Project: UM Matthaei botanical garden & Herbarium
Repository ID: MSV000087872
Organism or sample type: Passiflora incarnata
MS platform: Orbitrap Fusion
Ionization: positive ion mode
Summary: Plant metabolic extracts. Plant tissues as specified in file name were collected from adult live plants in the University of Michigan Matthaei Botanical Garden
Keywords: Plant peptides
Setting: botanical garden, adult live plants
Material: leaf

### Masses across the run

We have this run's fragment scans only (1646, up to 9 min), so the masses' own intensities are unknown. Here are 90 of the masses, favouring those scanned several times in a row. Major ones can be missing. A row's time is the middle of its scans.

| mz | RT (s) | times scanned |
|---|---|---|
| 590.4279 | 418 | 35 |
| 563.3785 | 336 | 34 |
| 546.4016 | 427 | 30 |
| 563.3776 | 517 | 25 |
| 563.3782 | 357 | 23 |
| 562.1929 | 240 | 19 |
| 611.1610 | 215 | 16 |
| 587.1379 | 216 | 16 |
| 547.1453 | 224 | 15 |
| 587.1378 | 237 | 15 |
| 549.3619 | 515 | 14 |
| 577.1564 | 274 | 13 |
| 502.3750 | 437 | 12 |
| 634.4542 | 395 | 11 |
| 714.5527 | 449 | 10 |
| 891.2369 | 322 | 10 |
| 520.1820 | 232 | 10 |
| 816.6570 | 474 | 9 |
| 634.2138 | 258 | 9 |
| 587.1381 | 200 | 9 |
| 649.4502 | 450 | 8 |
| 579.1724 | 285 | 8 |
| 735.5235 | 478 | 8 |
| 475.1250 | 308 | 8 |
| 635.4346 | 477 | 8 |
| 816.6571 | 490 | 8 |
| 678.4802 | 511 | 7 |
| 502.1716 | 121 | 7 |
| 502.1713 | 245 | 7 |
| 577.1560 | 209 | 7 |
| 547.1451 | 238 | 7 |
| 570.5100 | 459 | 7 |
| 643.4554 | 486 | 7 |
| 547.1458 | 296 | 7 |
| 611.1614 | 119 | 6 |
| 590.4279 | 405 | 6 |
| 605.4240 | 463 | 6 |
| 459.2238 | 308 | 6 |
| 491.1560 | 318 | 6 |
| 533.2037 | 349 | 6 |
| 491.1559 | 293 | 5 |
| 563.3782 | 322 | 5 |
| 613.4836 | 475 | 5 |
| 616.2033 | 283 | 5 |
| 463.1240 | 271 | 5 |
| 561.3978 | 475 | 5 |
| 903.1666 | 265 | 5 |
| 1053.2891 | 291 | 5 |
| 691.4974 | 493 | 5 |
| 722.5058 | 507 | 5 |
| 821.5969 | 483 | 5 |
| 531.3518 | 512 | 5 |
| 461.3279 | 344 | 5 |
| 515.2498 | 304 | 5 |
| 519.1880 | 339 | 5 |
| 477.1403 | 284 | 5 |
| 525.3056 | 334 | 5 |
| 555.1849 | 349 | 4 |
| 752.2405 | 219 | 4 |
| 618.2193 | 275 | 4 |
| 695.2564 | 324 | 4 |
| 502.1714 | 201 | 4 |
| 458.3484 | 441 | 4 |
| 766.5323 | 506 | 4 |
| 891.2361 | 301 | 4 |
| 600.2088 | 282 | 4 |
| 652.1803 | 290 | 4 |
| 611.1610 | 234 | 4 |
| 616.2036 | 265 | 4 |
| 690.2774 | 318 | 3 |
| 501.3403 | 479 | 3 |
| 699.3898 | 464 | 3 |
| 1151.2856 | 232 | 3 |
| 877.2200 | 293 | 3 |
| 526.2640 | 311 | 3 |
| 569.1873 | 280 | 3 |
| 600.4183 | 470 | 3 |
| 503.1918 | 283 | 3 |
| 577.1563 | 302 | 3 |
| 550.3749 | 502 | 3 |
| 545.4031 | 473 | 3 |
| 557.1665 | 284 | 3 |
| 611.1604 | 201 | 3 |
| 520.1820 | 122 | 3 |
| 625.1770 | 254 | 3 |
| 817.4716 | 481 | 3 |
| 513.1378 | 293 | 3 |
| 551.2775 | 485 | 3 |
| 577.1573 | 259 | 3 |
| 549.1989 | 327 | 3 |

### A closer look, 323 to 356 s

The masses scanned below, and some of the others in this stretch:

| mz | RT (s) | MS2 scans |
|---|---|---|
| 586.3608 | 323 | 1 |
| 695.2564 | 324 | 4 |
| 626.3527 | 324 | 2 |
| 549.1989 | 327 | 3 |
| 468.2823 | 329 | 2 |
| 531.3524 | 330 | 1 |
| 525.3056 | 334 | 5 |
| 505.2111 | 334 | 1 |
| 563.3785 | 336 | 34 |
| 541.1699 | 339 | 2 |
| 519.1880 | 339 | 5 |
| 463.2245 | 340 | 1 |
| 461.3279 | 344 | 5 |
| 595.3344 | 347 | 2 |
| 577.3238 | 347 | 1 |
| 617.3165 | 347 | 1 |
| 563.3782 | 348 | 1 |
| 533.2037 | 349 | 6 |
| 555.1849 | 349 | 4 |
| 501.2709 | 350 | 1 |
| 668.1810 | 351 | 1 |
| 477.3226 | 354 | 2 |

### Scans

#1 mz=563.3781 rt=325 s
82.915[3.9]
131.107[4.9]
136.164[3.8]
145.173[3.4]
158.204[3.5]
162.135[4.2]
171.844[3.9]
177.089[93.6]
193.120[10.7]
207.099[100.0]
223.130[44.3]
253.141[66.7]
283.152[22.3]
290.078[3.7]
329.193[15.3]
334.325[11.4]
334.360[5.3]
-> Candidate ion formulas, none certain: C27H56NaO10+ 0.10. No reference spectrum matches.

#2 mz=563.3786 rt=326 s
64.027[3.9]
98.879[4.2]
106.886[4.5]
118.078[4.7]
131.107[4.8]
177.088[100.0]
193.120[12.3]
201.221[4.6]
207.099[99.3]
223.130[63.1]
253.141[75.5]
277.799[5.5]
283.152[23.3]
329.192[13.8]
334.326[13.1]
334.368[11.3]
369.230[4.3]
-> Candidate ion formulas, none certain: C27H56NaO10+ 0.08. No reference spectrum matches.

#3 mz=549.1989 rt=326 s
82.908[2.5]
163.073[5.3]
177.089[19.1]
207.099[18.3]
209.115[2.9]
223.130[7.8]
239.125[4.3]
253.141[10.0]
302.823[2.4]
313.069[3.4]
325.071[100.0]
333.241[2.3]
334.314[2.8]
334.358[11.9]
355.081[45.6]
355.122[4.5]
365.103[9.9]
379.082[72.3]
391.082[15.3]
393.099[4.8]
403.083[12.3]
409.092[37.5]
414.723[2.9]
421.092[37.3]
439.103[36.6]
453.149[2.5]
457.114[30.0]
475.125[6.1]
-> Tentative composition C27H33O12+. This scan alone may not settle the call. Some main peaks are unassigned, so the spectrum may be mixed.

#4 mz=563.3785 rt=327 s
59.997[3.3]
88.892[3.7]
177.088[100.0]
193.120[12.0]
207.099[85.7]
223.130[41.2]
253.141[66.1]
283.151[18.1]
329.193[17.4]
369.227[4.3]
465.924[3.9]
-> Candidate ion formulas, none certain: C27H56NaO10+ 0.19. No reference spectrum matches.

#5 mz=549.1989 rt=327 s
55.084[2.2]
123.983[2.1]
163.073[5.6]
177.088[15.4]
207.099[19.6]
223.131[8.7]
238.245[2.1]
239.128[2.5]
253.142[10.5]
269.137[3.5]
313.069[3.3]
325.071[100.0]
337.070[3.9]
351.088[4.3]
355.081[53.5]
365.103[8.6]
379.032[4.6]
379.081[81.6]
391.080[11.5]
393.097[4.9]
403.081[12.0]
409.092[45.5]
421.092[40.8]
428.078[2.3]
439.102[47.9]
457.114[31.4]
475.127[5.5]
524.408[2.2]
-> Tentative composition C27H33O12+. This scan alone may not settle the call. Some main peaks are unassigned, so the spectrum may be mixed.

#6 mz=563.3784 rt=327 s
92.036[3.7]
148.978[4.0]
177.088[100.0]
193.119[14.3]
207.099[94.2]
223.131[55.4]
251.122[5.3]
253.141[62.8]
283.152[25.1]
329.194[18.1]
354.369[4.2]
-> Candidate ion formulas, none certain: C27H56NaO10+ 0.08. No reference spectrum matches.

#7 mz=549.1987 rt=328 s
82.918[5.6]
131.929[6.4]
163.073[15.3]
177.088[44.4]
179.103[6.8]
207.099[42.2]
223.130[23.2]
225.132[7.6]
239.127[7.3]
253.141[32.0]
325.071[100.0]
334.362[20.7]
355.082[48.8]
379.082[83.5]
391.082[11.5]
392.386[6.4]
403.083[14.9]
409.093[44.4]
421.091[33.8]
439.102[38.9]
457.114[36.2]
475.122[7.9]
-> Tentative composition C27H33O12+. This scan alone may not settle the call. Some main peaks are unassigned, so the spectrum may be mixed.

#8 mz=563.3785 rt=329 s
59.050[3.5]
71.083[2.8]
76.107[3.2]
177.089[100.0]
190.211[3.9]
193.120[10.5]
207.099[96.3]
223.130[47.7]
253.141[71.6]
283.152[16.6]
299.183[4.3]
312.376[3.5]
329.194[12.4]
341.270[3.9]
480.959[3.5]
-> Candidate ion formulas, none certain: C27H56NaO10+ 0.21. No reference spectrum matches.

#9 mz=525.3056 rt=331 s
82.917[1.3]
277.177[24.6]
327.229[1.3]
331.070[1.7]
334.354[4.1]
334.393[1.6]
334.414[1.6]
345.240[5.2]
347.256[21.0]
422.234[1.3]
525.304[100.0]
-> C26H46NaO9+; most likely C26H46O9 as [M+Na]+. No structure assigned. Class: Prenol lipids.
Structure candidates for C26H46O9 [M+Na]+, most likely first:
- C=CC(C)(CC(O)C=C(C)CCC=C(C)CCC(O)C(C)(C)O)OC1OC(CO)C(O)C(O)C1O (in silico) (0.12)
- something else (0.88)
Peak assignments:
- 277.177 C15H26NaO3+
- 327.229 C20H32NaO2+
- 345.240 C20H34NaO3+
- 347.256 C20H36NaO3+
- 525.304 precursor

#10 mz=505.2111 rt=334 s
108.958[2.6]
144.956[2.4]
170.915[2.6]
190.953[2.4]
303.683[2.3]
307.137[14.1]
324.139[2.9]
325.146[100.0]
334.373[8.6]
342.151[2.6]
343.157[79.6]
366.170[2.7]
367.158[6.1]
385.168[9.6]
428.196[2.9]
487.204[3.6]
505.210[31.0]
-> Tentative composition C23H37O10S+. This ion alone may not settle the call.
Peak assignments:
- 307.137 C17H23O3S+
- 325.146 C17H25O4S+
- 343.157 C17H27O5S+
- 367.158 C19H27O5S+
- 385.168 C19H29O6S+
- 505.210 precursor

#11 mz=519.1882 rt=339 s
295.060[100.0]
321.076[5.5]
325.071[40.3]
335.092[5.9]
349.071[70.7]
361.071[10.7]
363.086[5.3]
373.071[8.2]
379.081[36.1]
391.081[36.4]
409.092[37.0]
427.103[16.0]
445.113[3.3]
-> C26H31O11+; most likely C26H30O11 as [M+H]+. No structure assigned. Some main peaks are unassigned, so the spectrum may be mixed.

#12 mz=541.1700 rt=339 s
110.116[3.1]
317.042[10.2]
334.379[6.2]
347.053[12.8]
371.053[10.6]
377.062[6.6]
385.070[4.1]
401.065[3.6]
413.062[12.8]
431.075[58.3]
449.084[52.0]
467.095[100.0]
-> Appears at about the same time as scan 11, and the two masses fit one molecule, C26H30O11, as [M+H]+ there and [M+Na]+ here. The ion is then C26H30NaO11+.

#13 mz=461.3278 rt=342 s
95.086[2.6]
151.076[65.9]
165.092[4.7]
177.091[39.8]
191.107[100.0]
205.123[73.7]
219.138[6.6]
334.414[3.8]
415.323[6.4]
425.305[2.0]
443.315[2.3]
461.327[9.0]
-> Ion formula C28H45O5+; adduct and structure open.
Structure candidates for C28H44O5 [M+H]+, most likely first:
- COc1c(C)cc(O)cc1CC=C(C)CCC=C(C)CCC(O)C1(C)CCC(C(C)(C)O)O1 (0.10)
- Cc1c(O)cc2c(c1C)OC(C)(CCCC(C)CCCC(C)CCC1OC1(C)C(=O)O)CC2 (in silico) (0.09)
- CC(=O)Oc1cc(C)c2c(c1)CCC(C)(CCC(C)CCCC(CCCC(C)C)C(=O)O)O2 (0.04)
- something else (0.77)
Peak assignments:
- 151.076 C9H11O2+
- 165.092 C10H13O2+
- 177.091 C11H13O2+
- 191.107 C12H15O2+
- 205.123 C13H17O2+
- 219.138 C14H19O2+
- 415.323 C27H43O3+ (CH2O2 lost)
- 461.327 precursor

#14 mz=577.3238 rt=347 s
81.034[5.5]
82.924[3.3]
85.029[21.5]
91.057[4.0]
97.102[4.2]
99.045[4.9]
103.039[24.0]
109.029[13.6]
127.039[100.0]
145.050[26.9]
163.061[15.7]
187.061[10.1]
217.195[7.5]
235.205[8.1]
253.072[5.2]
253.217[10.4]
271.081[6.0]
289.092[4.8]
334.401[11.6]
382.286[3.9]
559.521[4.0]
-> Losses from the precursor: C12H20O10 to 253.217. Fragments with one fitting formula: 127.039 C6H7O3+, 109.029 C6H5O2+, 103.039 C4H7O3+, 85.029 C4H5O2+, 81.034 C5H5O+. Formula: undetermined. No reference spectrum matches.

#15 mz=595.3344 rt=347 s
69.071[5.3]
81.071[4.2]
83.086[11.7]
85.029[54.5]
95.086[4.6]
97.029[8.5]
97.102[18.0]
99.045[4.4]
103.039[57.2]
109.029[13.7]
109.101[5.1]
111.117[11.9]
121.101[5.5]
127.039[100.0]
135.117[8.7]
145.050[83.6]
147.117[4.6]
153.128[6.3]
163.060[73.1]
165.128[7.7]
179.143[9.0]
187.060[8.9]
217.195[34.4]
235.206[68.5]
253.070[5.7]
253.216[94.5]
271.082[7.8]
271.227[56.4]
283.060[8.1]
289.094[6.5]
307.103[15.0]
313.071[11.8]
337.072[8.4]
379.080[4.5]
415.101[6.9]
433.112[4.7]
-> Tentative composition C28H51O13+.
Peak assignments:
- 69.071 C5H9+
- 81.071 C6H9+
- 83.086 C6H11+
- 85.029 C4H5O2+
- 95.086 C7H11+
- 97.029 C5H5O2+
- 97.102 C7H13+
- 99.045 C5H7O2+
- 103.039 C4H7O3+
- 109.029 C6H5O2+
- 109.101 C8H13+
- 111.117 C8H15+
- 121.101 C9H13+
- 127.039 C6H7O3+
- 135.117 C10H15+
- 145.050 C6H9O4+
- 147.117 C11H15+
- 153.128 C10H17O+
- 163.060 C6H11O5+
- 165.128 C11H17O+
- 179.143 C12H19O+
- 187.060 C8H11O5+
- 217.195 C16H25+
- 235.206 C16H27O+
- 253.070 C12H13O6+
- 253.216 C16H29O2+
- 271.082 C12H15O7+
- 271.227 C16H31O3+
- 283.060 C16H11O5+
- 307.103 C12H19O9+
- 313.071 C17H13O6+

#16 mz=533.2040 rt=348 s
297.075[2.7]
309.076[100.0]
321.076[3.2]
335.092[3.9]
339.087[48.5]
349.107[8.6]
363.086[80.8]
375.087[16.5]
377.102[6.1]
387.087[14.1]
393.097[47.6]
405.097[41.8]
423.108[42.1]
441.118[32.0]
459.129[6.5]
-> Tentative composition C27H33O11+. Some main peaks are unassigned, so the spectrum may be mixed.

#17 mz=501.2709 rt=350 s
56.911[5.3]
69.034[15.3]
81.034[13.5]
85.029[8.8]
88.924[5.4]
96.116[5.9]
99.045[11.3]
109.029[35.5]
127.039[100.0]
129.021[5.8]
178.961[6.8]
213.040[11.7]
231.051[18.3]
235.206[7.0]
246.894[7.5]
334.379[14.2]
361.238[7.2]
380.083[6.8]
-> Tentative composition C25H41O10+. This scan alone may not settle the call.
Peak assignments:
- 69.034 C4H5O+
- 81.034 C5H5O+
- 85.029 C4H5O2+
- 99.045 C5H7O2+
- 109.029 C6H5O2+
- 127.039 C6H7O3+
- 213.040 C9H9O6+
- 231.051 C9H11O7+
- 235.206 C16H27O+
- 361.238 C22H33O4+

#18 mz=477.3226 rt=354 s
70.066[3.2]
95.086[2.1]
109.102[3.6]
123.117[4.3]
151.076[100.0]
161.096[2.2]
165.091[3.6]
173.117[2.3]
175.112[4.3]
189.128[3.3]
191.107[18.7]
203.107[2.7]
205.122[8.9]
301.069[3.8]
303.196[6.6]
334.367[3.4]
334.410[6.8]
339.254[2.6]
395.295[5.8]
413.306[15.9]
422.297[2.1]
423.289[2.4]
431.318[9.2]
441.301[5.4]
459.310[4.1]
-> Ion formula C28H45O6+; adduct and structure open.
Peak assignments:
- 123.117 C9H15+
- 151.076 C9H11O2+
- 175.112 C12H15O+
- 191.107 C12H15O2+
- 205.122 C13H17O2+
- 303.196 C19H27O3+
- 395.295 C27H39O2+
- 413.306 C27H41O3+ (CH2O2 + H2O lost)
- 431.318 C27H43O4+ (CH2O2 lost)
- 441.301 C28H41O4+ (2 H2O lost)
- 459.310 C28H43O5+ (H2O lost)

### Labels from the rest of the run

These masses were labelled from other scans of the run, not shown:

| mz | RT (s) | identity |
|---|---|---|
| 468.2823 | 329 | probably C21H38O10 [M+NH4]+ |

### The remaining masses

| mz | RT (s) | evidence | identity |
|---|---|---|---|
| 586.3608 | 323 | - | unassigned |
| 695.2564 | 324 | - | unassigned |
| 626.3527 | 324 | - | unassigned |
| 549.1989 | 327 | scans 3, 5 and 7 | tentatively C27H33O12+ (the spectrum may be mixed) |
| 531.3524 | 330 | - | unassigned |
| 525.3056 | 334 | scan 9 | probably C26H46O9 [M+Na]+ |
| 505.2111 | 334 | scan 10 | tentatively C23H37O10S+ |
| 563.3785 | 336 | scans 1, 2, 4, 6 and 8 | unassigned |
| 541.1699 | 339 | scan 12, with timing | probably [M+Na]+ of the molecule that gives 519.1880 (C26H30O11) |
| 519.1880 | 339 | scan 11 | probably C26H30O11 [M+H]+ (the spectrum may be mixed) |
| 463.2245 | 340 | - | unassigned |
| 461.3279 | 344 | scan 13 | C28H45O5+ |
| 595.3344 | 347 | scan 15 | tentatively C28H51O13+ |
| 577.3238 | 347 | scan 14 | unassigned |
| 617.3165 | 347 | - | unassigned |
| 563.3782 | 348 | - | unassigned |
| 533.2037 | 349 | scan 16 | tentatively C27H33O11+ (the spectrum may be mixed) |
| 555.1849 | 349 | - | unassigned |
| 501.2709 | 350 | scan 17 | tentatively C25H41O10+ |
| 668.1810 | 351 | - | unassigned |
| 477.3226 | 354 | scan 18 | C28H45O6+ |

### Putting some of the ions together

- At 339 s, 2 masses probably come from one molecule, C26H30O11: 519.1880 [M+H]+ and 541.1699 [M+Na]+.